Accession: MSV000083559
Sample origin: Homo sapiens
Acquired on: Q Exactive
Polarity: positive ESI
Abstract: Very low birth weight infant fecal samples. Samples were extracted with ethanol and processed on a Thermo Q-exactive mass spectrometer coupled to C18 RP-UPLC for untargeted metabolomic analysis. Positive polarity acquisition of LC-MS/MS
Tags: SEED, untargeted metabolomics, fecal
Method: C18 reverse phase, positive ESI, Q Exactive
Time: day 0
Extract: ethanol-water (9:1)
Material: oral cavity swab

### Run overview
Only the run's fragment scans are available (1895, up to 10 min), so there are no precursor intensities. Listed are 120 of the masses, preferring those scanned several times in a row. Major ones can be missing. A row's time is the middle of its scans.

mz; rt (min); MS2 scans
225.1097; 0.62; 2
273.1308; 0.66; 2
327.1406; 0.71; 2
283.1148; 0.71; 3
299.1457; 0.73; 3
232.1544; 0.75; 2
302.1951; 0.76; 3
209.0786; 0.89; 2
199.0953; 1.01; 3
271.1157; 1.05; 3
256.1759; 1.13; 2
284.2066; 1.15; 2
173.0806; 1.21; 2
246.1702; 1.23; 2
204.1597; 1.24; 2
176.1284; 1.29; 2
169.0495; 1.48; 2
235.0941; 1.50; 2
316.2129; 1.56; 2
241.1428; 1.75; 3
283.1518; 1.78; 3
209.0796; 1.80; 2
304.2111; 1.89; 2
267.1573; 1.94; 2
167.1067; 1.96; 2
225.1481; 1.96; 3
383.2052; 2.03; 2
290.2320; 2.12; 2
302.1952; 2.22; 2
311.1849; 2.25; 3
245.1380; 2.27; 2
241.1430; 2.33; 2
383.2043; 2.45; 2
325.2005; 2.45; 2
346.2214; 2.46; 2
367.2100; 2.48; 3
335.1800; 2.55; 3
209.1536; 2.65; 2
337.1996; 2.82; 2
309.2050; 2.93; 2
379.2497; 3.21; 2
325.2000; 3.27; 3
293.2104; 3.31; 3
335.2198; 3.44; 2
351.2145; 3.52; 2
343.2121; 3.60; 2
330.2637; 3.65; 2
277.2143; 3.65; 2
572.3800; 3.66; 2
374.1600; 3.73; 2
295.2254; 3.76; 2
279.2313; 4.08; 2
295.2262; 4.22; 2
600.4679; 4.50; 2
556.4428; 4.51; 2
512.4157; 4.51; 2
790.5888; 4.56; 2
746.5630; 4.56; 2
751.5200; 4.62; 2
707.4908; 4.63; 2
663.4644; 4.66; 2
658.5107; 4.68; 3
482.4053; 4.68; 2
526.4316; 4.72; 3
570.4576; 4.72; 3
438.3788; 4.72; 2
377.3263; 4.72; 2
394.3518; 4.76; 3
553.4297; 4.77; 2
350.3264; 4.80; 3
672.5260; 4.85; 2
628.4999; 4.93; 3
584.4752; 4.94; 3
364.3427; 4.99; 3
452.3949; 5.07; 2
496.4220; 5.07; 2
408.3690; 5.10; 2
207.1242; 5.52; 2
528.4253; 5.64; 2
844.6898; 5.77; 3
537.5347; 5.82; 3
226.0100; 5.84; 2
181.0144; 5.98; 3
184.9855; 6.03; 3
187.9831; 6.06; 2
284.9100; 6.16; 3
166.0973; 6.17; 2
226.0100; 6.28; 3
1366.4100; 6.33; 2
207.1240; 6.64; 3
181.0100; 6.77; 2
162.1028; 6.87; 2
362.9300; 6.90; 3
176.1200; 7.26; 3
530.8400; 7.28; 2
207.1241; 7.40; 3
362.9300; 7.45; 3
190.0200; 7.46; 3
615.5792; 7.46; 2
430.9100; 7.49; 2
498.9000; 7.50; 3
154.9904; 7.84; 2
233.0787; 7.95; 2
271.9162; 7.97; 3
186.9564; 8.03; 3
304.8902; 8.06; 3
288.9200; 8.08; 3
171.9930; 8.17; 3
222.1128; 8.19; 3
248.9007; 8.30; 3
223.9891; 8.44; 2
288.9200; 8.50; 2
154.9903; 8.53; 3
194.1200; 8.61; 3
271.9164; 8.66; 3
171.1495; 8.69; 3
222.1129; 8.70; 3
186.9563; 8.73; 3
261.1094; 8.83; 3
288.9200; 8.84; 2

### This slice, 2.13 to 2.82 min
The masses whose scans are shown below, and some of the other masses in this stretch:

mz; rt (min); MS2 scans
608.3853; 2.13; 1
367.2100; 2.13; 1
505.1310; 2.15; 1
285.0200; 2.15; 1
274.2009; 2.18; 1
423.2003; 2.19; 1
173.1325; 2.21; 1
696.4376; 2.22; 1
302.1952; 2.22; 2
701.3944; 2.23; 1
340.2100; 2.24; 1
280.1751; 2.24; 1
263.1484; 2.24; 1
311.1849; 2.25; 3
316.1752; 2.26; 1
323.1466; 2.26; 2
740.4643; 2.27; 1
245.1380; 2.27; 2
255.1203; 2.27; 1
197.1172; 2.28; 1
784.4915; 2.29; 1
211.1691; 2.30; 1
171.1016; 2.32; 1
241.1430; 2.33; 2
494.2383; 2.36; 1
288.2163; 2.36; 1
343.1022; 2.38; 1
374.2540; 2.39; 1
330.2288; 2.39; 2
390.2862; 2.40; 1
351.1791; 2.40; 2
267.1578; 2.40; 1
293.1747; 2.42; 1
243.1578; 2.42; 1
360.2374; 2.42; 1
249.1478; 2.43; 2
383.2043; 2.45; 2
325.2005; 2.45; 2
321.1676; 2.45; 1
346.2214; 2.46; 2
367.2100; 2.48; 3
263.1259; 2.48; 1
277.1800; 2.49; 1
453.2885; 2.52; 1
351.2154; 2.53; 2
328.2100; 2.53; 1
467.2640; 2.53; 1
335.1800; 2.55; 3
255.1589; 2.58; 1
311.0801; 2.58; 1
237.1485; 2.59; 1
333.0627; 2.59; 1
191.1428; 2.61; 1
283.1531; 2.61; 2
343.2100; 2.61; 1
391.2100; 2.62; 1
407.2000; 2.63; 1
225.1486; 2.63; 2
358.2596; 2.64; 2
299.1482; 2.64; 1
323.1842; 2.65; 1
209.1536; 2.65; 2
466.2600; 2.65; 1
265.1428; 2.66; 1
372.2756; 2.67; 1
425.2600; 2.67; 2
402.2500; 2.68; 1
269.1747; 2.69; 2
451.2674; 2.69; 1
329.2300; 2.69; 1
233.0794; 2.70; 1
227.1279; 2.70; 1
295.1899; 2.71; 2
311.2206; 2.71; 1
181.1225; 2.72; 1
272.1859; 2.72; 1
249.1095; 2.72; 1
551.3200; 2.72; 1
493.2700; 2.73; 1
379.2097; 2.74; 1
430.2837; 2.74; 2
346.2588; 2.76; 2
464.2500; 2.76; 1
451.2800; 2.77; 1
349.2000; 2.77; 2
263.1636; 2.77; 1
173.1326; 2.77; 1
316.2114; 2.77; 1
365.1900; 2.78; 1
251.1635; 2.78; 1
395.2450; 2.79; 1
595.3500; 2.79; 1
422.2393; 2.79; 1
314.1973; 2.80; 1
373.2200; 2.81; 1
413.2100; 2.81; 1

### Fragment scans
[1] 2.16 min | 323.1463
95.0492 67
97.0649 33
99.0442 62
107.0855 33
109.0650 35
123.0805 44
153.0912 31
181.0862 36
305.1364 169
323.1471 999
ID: Ion C15H24NaO6+, likely [M+Na]+ of C15H24O6; structure open. (p = 0.84).
Peaks: 323.1471 C15H24NaO6+ precursor | 305.1364 C15H22NaO5+ (loss of H2O) | 181.0862 C10H13O3+ | 153.0912 C9H13O2+ | 123.0805 C8H11O+ | 109.0650 C7H9O+ | 107.0855 C8H11+ | 99.0442 C5H7O2+ | 97.0649 C6H9O+ | 95.0492 C6H7O+

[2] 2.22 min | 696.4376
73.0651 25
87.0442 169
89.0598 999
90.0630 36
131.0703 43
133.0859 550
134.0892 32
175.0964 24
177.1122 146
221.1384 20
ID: Likely HO-PEG15-OH, OCCOCCOCCOCCOCCOCCOCCOCCOCCOCCOCCOCCOCCOCCOCCO (C30H62O16, [M+NH4]+). (p = 0.89). Class: Organooxygen compounds.
Chance of each structure for C30H62O16 [M+NH4]+: 0.89 HO-PEG15-OH, OCCOCCOCCOCCOCCOCCOCCOCCOCCOCCOCCOCCOCCOCCOCCO | 0.11 something else
Peaks: 177.1122 C8H17O4+ (*CCOCCOCCOCCO) | 133.0859 C6H13O3+ (*CCOCCOCCO) | 131.0703 C6H11O3+ | 89.0598 C4H9O2+ (*CCOCCO) | 87.0442 C4H7O2+

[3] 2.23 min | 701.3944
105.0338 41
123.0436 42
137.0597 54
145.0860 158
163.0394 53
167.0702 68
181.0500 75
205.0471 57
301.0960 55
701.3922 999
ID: Appears at about the same time as scan 2, and together they fit one molecule, C30H62O16, as [M+NH4]+ there and [M+Na]+ here. Likely HO-PEG15-OH, OCCOCCOCCOCCOCCOCCOCCOCCOCCOCCOCCOCCOCCOCCOCCO (C30H62O16, [M+Na]+). (p = 0.83). Class: Organooxygen compounds. Another ion of the same compound would help confirm this.
Peaks: 701.3922 C30H62NaO16+ precursor | 181.0500 C9H9O4+ | 167.0702 C9H11O3+ | 163.0394 C9H7O3+ | 145.0860 C7H13O3+ | 137.0597 C8H9O2+ | 123.0436 C7H7O2+ | 105.0338 C7H5O+

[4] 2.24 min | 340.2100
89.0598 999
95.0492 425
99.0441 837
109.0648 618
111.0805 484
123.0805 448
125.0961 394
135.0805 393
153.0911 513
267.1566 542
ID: Low-mass fragments fit 89.0598 C4H9O2+. Tentative formulas, best first: C18H30NO5+, score 0.44; C16H31NNaO5+, score 0.09.

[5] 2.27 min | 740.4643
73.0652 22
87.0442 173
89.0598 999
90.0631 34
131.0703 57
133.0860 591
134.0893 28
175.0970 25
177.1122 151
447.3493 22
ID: Likely HO-PEG16-OH, OCCOCCOCCOCCOCCOCCOCCOCCOCCOCCOCCOCCOCCOCCOCCOCCO (C32H66O17, [M+NH4]+). (p = 0.84). Class: Organooxygen compounds.
Chance of each structure for C32H66O17 [M+NH4]+: 0.84 HO-PEG16-OH, OCCOCCOCCOCCOCCOCCOCCOCCOCCOCCOCCOCCOCCOCCOCCOCCO | 0.16 something else
Peaks: 177.1122 C8H17O4+ (*CCOCCOCCOCCO) | 133.0860 C6H13O3+ (*CCOCCOCCO) | 131.0703 C6H11O3+ | 89.0598 C4H9O2+ (*CCOCCO) | 87.0442 C4H7O2+

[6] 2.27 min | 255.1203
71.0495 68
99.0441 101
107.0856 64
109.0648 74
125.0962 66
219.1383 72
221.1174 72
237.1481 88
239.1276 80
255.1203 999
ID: Best ion formula, uncertain: C11H20NaO5+. (p = 0.63).
Peaks: 255.1203 C11H20NaO5+ precursor | 125.0962 C8H13O+ | 109.0648 C7H9O+ | 107.0856 C8H11+ | 99.0441 C5H7O2+ | 71.0495 C4H7O+

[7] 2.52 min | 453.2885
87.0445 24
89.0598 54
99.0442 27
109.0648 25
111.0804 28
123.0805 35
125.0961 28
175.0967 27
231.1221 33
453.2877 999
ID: Low-mass fragments fit 99.0442 C5H7O2+, 89.0598 C4H9O2+, 87.0445 C4H7O2+. Tentative formulas, best first: C22H45O7S+, score 0.08.

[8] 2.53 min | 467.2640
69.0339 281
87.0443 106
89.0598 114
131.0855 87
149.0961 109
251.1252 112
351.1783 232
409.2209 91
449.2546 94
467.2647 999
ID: Best ion formula, uncertain: C23H40NaO8+. This scan alone may not settle the call. (p = 0.58).
Peaks: 467.2647 C23H40NaO8+ precursor | 351.1783 C17H28NaO6+ | 251.1252 C12H20NaO4+ | 149.0961 C10H13O+ | 131.0855 C10H11+ | 89.0598 C4H9O2+ | 87.0443 C4H7O2+ | 69.0339 C4H5O+

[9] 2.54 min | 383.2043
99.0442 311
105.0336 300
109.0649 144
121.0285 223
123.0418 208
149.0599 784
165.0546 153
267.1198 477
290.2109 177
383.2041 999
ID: Best ion formula, uncertain: C20H31O7+. This scan alone may not settle the call. (p = 0.71).
Peaks: 383.2041 C20H31O7+ precursor | 165.0546 C9H9O3+ | 149.0599 C9H9O2+ | 121.0285 C7H5O2+ | 109.0649 C7H9O+ | 105.0336 C7H5O+ | 99.0442 C5H7O2+

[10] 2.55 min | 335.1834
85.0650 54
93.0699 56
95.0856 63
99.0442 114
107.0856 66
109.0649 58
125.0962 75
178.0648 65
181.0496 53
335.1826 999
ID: Ion C17H28NaO5+, likely [M+Na]+ of C17H28O5; structure open. This scan alone may not settle the call. (p = 0.90).
Peaks: 335.1826 C17H28NaO5+ precursor | 181.0496 C9H9O4+ | 125.0962 C8H13O+ | 109.0649 C7H9O+ | 107.0856 C8H11+ | 99.0442 C5H7O2+ | 95.0856 C7H11+ | 93.0699 C7H9+ | 85.0650 C5H9O+

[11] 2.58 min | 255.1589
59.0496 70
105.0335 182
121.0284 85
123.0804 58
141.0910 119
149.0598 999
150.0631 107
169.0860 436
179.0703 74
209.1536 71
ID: Ion C14H23O4+, likely [M+H]+ of C14H22O4; structure open. Much of the strong signal is not assigned to this ion.

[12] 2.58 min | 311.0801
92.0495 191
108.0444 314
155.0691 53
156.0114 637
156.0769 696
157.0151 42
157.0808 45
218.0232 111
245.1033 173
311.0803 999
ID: Neutral formula C12H14N4O4S ([M+H]+); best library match Sulfadimethoxine, SMILES COc1cc(NS(=O)(=O)c2ccc(N)cc2)nc(OC)n1. Alternative with the same formula: Sulfadoxine (COc1ncnc(NS(=O)(=O)c2ccc(N)cc2)c1OC). Compound class: Benzenoids > Benzene and substituted derivatives.
Peaks: 311.0803 C12H15N4O4S+ precursor | 245.1033 C12H13N4O2+ (loss of H2O2S) | 218.0232 C6H8N3O4S+ (loss of C6H7N) | 156.0769 C6H10N3O2+ | 156.0114 C6H6NO2S+ | 108.0444 C6H6NO+ | 92.0495 C6H6N+

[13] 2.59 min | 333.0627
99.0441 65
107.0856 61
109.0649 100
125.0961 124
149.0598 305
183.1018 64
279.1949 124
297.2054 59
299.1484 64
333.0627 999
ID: Appears at about the same time as scan 12, and together they fit one molecule, C12H14N4O4S, as [M+H]+ there and [M+Na]+ here. [M+Na]+ of C12H14N4O4S; best candidate, uncertain: Sulfadimethoxine, COc1cc(NS(=O)(=O)c2ccc(N)cc2)nc(OC)n1. Another ion of the same compound would help confirm this. (p = 0.51).
Peaks: 333.0627 C12H14N4NaO4S+ precursor | 183.1018 C11H14NNa+• | 149.0598 C9H9O2+ | 125.0961 C8H13O+ | 109.0649 C7H9O+ | 107.0856 C8H11+ | 99.0441 C5H7O2+

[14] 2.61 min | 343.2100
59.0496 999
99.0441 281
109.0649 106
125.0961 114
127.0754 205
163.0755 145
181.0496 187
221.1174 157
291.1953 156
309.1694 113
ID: Best ion formula, uncertain: C18H31O6+. (p = 0.78).
Peaks: 309.1694 C17H25O5+ | 181.0496 C9H9O4+ | 163.0755 C10H11O2+ | 127.0754 C7H11O2+ | 125.0961 C8H13O+ | 109.0649 C7H9O+ | 99.0441 C5H7O2+ | 59.0496 C3H7O+

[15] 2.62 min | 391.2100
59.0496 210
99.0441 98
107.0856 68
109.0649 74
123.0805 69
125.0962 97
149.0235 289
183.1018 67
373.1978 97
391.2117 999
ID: Ion C22H31O6+, likely [M+H]+ of C22H30O6; structure open. This scan alone may not settle the call. (p = 0.73).
Peaks: 391.2117 C22H31O6+ precursor | 183.1018 C10H15O3+ | 149.0235 C8H5O3+ | 125.0962 C8H13O+ | 123.0805 C8H11O+ | 109.0649 C7H9O+ | 107.0856 C8H11+ | 99.0441 C5H7O2+ | 59.0496 C3H7O+

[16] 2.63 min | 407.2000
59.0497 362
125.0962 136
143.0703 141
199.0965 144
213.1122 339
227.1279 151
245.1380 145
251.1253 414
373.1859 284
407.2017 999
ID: Low-mass fragments fit 59.0497 C3H7O+.

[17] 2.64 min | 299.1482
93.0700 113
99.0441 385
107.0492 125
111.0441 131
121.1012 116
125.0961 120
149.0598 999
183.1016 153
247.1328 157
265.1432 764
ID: Ion C15H23O6+, likely [M+H]+ of C15H22O6; structure open. (p = 0.88).
Chance of each structure for C15H22O6 [M+H]+: 0.49 2-[2-[2-(2-hydroxyethoxy)ethoxy]ethoxy]ethyl benzoate, O=C(OCCOCCOCCOCCO)c1ccccc1 | 0.04 O=C(c1ccccc1)C(O)COCCOCCOCCO | 0.47 something else
Peaks: 183.1016 C10H15O3+ | 149.0598 C9H9O2+ | 125.0961 C8H13O+ | 121.1012 C9H13+ | 111.0441 C6H7O2+ | 107.0492 C7H7O+ | 99.0441 C5H7O2+ | 93.0700 C7H9+

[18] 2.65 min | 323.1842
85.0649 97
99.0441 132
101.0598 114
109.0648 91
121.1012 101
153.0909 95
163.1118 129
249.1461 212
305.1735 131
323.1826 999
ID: Mass differences fit H2O to 305.1735. Low-mass fragments fit 121.1012 C9H13+, 85.0649 C5H9O+. Tentative formulas, best first: C16H28NaO5+, score 0.12.

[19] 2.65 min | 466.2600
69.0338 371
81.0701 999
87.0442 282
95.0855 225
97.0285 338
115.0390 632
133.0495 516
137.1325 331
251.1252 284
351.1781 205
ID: Low-mass fragments fit 137.1325 C10H17+, 115.0390 C5H7O3+, 95.0855 C7H11+, 87.0442 C4H7O2+, 81.0701 C6H9+, 69.0338 C4H5O+.

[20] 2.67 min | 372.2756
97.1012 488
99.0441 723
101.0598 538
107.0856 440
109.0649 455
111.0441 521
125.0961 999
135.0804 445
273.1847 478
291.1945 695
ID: Ion C20H38NO5+, likely [M+NH4]+ of C20H34O5; structure open. This scan alone may not settle the call. (p = 0.72).
Peaks: 291.1945 C18H27O3+ | 273.1847 C18H25O2+ | 135.0804 C9H11O+ | 125.0961 C8H13O+ | 111.0441 C6H7O2+ | 109.0649 C7H9O+ | 107.0856 C8H11+ | 101.0598 C5H9O2+ | 99.0441 C5H7O2+ | 97.1012 C7H13+

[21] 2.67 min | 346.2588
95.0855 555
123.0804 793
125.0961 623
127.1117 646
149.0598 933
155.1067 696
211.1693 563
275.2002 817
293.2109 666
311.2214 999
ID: Best ion formula, uncertain: C18H36NO5+. This scan alone may not settle the call. (p = 0.81).
Peaks: 311.2214 C18H31O4+ (loss of H2O + NH3) | 293.2109 C18H29O3+ (loss of 2 H2O + NH3) | 275.2002 C18H27O2+ | 211.1693 C13H23O2+ | 155.1067 C9H15O2+ | 149.0598 C9H9O2+ | 127.1117 C8H15O+ | 125.0961 C8H13O+ | 123.0804 C8H11O+ | 95.0855 C7H11+

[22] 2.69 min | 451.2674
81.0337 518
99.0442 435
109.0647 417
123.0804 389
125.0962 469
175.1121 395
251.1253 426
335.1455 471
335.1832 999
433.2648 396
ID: Low-mass fragments fit 99.0442 C5H7O2+, 81.0337 C5H5O+. Tentative formulas, best first: C23H40NaO7+, score 0.09.

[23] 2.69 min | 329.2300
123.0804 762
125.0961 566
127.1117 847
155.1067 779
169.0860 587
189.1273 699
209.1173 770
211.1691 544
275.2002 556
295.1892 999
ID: Ion C18H33O5+, likely [M+H]+ of C18H32O5; structure open. (p = 0.83).
Peaks: 295.1892 C17H27O4+ | 275.2002 C18H27O2+ (loss of 3 H2O) | 211.1691 C13H23O2+ | 169.0860 C9H13O3+ | 155.1067 C9H15O2+ | 127.1117 C8H15O+ | 125.0961 C8H13O+ | 123.0804 C8H11O+

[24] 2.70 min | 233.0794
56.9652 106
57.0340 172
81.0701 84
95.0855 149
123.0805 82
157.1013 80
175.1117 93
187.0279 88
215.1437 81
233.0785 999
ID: Ion C11H14NaO4+, likely [M+Na]+ of C11H14O4; structure open. (p = 0.86).
Chance of each structure for C11H14O4 [M+Na]+: 0.19 COc1ccc(CCC(=O)O)cc1OC | 0.81 something else
Peaks: 233.0785 C11H14NaO4+ precursor | 123.0805 C8H11O+ | 95.0855 C7H11+ | 81.0701 C6H9+ | 57.0340 C3H5O+

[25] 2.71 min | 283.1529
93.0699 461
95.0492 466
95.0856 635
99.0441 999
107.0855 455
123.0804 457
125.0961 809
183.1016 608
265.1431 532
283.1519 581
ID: Mass differences fit H2O to 265.1431. Tentative formulas, best first: C15H23O5+, score 0.88. Assuming C15H23O5+: assigned product ions: 265.1431 C15H21O4+, 183.1016 C10H15O3+, 125.0961 C8H13O+, 123.0804 C8H11O+, 107.0855 C8H11+, 99.0441 C5H7O2+, 95.0856 C7H11+, 95.0492 C6H7O+, 93.0699 C7H9+.

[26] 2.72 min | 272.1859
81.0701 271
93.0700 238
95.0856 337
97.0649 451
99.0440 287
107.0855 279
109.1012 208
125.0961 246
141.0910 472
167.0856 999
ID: Best ion formula, uncertain: C14H26NO4+. (p = 0.59).
Peaks: 141.0910 C8H13O2+ | 125.0961 C8H13O+ | 109.1012 C8H13+ | 107.0855 C8H11+ | 99.0440 C5H7O2+ | 97.0649 C6H9O+ | 95.0856 C7H11+ | 93.0700 C7H9+ | 81.0701 C6H9+

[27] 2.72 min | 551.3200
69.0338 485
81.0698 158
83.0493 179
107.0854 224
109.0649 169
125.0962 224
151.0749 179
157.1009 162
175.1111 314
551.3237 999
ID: Low-mass fragments fit 157.1009 C12H13+, 107.0854 C8H11+, 83.0493 C5H7O+, 81.0698 C6H9+, 69.0338 C4H5O+.

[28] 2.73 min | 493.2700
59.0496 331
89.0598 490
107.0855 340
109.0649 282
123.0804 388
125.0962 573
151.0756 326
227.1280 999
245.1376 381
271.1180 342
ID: Low-mass fragments fit 107.0855 C8H11+, 89.0598 C4H9O2+, 59.0496 C3H7O+. Tentative formulas, best first: C27H42O6P+, score 0.16.

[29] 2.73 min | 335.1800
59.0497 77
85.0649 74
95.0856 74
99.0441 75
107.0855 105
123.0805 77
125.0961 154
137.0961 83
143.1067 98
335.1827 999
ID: Low-mass fragments fit 107.0855 C8H11+, 95.0856 C7H11+, 85.0649 C5H9O+, 59.0497 C3H7O+. Tentative formulas, best first: C14H27N2O7+, score 0.18.

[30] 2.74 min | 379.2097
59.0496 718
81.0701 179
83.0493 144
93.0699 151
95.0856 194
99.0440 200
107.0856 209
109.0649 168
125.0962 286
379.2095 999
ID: Ion formula C19H32NaO6+; adduct and structure open. Another ion of the same compound would help confirm this. (p = 0.93).
Peaks: 379.2095 C19H32NaO6+ precursor | 125.0962 C8H13O+ | 109.0649 C7H9O+ | 107.0856 C8H11+ | 99.0440 C5H7O2+ | 95.0856 C7H11+ | 93.0699 C7H9+ | 83.0493 C5H7O+ | 81.0701 C6H9+ | 59.0496 C3H7O+

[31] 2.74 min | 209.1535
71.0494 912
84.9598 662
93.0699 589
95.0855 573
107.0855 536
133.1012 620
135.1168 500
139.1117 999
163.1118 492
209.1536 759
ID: Ion C13H21O2+, likely [M+H]+ of C13H20O2; structure open. (p = 0.86).
Peaks: 209.1536 C13H21O2+ precursor | 163.1118 C11H15O+ (loss of C2H6O) | 139.1117 C9H15O+ (loss of C4H6O) | 135.1168 C10H15+ (loss of C3H6O2) | 133.1012 C10H13+ (loss of C3H8O2) | 107.0855 C8H11+ | 95.0855 C7H11+ | 93.0699 C7H9+ | 71.0494 C4H7O+

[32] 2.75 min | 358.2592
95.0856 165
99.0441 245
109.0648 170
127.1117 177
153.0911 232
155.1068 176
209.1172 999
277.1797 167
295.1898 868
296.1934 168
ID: Ion C19H36NO5+, likely [M+NH4]+ of C19H32O5; structure open. This scan alone may not settle the call. (p = 0.81).
Peaks: 295.1898 C17H27O4+ | 277.1797 C17H25O3+ | 155.1068 C9H15O2+ | 153.0911 C9H13O2+ | 127.1117 C8H15O+ | 109.0648 C7H9O+ | 99.0441 C5H7O2+ | 95.0856 C7H11+

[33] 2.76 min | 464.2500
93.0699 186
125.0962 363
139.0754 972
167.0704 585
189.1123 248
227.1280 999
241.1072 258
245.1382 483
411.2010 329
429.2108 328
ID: Best ion formula, uncertain: C21H38NO10+.
Peaks: 429.2108 C21H33O9+ (loss of H2O + NH3) | 411.2010 C21H31O8+ (loss of 2 H2O + NH3) | 245.1382 C12H21O5+ | 241.1072 C12H17O5+ | 227.1280 C12H19O4+ | 189.1123 C9H17O4+ | 167.0704 C9H11O3+ | 139.0754 C8H11O2+ | 125.0962 C8H13O+ | 93.0699 C7H9+

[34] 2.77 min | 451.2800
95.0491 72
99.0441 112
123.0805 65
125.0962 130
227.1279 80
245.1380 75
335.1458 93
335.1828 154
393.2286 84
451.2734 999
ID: No confident match or formula.

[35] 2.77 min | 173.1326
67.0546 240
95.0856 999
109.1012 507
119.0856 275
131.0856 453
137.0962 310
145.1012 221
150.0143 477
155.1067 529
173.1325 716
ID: Best ion formula, uncertain: C13H17+. (p = 0.72).
Peaks: 173.1325 C13H17+ precursor | 145.1012 C11H13+ (loss of C2H4) | 131.0856 C10H11+ (loss of C3H6) | 119.0856 C9H11+ (loss of C4H6) | 109.1012 C8H13+ (loss of C5H4) | 95.0856 C7H11+ (loss of C6H6) | 67.0546 C5H7+

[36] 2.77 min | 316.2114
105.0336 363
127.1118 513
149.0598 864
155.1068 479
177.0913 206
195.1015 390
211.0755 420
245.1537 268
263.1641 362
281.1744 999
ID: Ion C16H30NO5+, likely [M+NH4]+ of C16H26O5; structure open. (p = 0.78).
Peaks: 281.1744 C16H25O4+ (loss of H2O + NH3) | 263.1641 C16H23O3+ (loss of 2 H2O + NH3) | 245.1537 C16H21O2+ | 155.1068 C9H15O2+ | 149.0598 C9H9O2+ | 127.1118 C8H15O+ | 105.0336 C7H5O+

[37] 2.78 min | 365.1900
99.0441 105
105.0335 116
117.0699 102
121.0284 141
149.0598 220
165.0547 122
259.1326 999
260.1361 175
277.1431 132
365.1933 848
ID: Low-mass fragments fit 117.0699 C9H9+.

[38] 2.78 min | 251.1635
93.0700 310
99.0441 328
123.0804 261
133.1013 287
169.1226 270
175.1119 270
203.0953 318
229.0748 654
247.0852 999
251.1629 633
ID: Ion C15H23O3+, likely [M+H]+ of C15H22O3; structure open. (p = 0.92).
Chance of each structure for C15H22O3 [M+H]+: 0.20 2-cis,4-trans-xanthoxin, CC(C=CC12OC1(C)CC(O)CC2(C)C)=CC=O | 0.80 something else
Peaks: 251.1629 C15H23O3+ precursor | 175.1119 C12H15O+ (loss of C3H8O2) | 169.1226 C10H17O2+ (loss of C5H6O) | 133.1013 C10H13+ | 123.0804 C8H11O+ | 99.0441 C5H7O2+ | 93.0700 C7H9+

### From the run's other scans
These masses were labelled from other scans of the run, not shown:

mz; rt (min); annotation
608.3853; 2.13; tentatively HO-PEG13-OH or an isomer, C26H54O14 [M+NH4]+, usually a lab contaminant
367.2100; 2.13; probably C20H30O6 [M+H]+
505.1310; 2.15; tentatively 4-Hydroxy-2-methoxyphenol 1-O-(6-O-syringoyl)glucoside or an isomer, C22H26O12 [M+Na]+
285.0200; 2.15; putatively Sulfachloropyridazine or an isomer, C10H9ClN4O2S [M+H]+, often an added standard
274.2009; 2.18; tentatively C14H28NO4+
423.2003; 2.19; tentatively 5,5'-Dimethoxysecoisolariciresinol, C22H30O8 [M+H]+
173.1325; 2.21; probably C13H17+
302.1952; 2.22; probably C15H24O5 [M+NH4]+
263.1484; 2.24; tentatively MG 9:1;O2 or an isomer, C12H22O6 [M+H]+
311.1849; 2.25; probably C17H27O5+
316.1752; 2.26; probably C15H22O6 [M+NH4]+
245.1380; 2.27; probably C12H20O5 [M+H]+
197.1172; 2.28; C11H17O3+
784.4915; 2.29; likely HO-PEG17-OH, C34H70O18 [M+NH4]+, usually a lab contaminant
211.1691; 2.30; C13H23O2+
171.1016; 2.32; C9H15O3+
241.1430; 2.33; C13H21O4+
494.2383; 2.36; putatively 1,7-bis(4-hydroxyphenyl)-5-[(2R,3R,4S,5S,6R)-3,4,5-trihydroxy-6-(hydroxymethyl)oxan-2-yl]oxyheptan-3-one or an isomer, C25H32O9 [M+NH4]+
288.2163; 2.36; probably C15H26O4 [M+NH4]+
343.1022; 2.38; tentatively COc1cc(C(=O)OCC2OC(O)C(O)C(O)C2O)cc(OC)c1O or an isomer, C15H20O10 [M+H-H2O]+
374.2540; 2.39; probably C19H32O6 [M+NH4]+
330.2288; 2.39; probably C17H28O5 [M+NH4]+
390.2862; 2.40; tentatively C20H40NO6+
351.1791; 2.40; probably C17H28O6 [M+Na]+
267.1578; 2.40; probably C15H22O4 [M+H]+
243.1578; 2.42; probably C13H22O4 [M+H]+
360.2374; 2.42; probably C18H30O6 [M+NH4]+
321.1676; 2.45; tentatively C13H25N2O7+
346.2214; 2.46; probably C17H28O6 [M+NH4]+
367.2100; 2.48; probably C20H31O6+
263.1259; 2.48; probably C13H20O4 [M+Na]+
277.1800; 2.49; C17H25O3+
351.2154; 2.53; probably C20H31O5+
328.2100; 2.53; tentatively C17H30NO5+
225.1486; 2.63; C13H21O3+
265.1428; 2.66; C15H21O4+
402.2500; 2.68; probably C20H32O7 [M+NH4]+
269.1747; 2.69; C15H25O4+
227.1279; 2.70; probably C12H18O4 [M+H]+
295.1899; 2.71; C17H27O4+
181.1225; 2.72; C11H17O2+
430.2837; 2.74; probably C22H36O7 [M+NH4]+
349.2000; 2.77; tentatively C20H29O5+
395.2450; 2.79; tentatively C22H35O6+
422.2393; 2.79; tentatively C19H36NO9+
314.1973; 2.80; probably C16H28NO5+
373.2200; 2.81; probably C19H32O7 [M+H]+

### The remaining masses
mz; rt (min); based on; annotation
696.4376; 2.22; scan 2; likely HO-PEG15-OH, C30H62O16 [M+NH4]+, usually a lab contaminant
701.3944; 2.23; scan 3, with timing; probably [M+Na]+ of the molecule that gives 696.4376 (likely HO-PEG15-OH), usually a lab contaminant
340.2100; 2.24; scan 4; unknown
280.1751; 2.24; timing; probably [M+NH4]+ of the molecule that gives 263.1484 (tentatively MG 9:1;O2 or an isomer)
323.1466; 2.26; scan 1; probably C15H24O6 [M+Na]+
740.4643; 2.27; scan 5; likely HO-PEG16-OH, C32H66O17 [M+NH4]+, usually a lab contaminant
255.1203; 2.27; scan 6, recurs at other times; tentatively C11H20NaO5+ (perhaps background, or a peak's tail)
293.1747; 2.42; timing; probably [M+H-2H2O]+ of the molecule that gives 346.2214 (C17H28O6)
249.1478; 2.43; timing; probably [M+H-H2O]+ of the molecule that gives 267.1578 (C15H22O4)
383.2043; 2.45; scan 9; tentatively C20H31O7+
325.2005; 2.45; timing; probably [M+H-H2O]+ of the molecule that gives 360.2374 (C18H30O6)
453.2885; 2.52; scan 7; unknown
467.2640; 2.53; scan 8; tentatively C23H40NaO8+
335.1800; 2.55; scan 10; probably C17H28O5 [M+Na]+
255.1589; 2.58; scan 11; probably C14H22O4 [M+H]+ (the spectrum may be mixed)
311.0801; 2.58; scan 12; putatively Sulfadimethoxine or an isomer, C12H14N4O4S [M+H]+, often an added standard
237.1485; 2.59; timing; probably [M+H-H2O]+ of the molecule that gives 255.1589 (C14H22O4)
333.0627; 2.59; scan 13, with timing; probably [M+Na]+ of the molecule that gives 311.0801 (putatively Sulfadimethoxine or an isomer), often an added standard
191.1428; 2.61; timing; probably [M+H-H2O]+ of the molecule that gives 209.1536 (C13H20O2)
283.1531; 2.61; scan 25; unknown
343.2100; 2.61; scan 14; tentatively C18H31O6+
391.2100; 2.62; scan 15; probably C22H30O6 [M+H]+
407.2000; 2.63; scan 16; unknown
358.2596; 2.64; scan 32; probably C19H32O5 [M+NH4]+
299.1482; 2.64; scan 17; probably C15H22O6 [M+H]+
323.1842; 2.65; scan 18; unknown
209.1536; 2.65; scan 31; probably C13H20O2 [M+H]+
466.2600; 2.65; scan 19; unknown
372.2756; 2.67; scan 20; probably C20H34O5 [M+NH4]+
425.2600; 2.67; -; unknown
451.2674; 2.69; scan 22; unknown
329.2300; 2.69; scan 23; probably C18H32O5 [M+H]+
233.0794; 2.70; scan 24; probably C11H14O4 [M+Na]+
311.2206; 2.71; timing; probably [M+H-H2O]+ of the molecule that gives 329.2300 (C18H32O5)
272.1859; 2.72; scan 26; tentatively C14H26NO4+
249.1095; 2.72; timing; probably [M+Na]+ of the molecule that gives 227.1279 (C12H18O4)
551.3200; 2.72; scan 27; unknown
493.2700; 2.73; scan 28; unknown
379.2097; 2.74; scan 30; probably C19H32NaO6+
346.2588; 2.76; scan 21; tentatively C18H36NO5+
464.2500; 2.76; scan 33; tentatively C21H38NO10+
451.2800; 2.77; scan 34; unknown
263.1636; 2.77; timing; probably [M+H-2H2O]+ of the molecule that gives 316.2114 (C16H26O5)
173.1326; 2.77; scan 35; tentatively C13H17+
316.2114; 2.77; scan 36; probably C16H26O5 [M+NH4]+
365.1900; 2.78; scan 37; unknown
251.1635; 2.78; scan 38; probably C15H22O3 [M+H]+
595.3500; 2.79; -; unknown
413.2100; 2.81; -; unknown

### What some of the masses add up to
- At 2.22 min, 2 masses probably come from one molecule, likely HO-PEG15-OH (C30H62O16), usually a lab contaminant: 696.4376 [M+NH4]+ and 701.3944 [M+Na]+.
- At 2.24 min, 2 masses probably come from one molecule, tentatively MG 9:1;O2 or an isomer (C12H22O6): 263.1484 [M+H]+ and 280.1751 [M+NH4]+.
- At 2.40 min, 2 masses probably come from one molecule, C15H22O4: 267.1578 [M+H]+ and 249.1478 [M+H-H2O]+.
- At 2.42 min, 2 masses probably come from one molecule, C18H30O6: 360.2374 [M+NH4]+ and 325.2005 [M+H-H2O]+.
- At 2.46 min, 2 masses probably come from one molecule, C17H28O6: 346.2214 [M+NH4]+ and 293.1747 [M+H-2H2O]+.
- At 2.58 min, 2 masses probably come from one molecule, C14H22O4: 255.1589 [M+H]+ and 237.1485 [M+H-H2O]+.
- At 2.58 min, 2 masses probably come from one molecule, putatively Sulfadimethoxine or an isomer (C12H14N4O4S), often an added standard: 311.0801 [M+H]+ and 333.0627 [M+Na]+.
- At 2.65 min, 2 masses probably come from one molecule, C13H20O2: 209.1536 [M+H]+ and 191.1428 [M+H-H2O]+.
- At 2.69 min, 2 masses probably come from one molecule, C18H32O5: 329.2300 [M+H]+ and 311.2206 [M+H-H2O]+.
- At 2.70 min, 2 masses probably come from one molecule, C12H18O4: 227.1279 [M+H]+ and 249.1095 [M+Na]+.
- At 2.77 min, 2 masses probably come from one molecule, C16H26O5: 316.2114 [M+NH4]+ and 263.1636 [M+H-2H2O]+.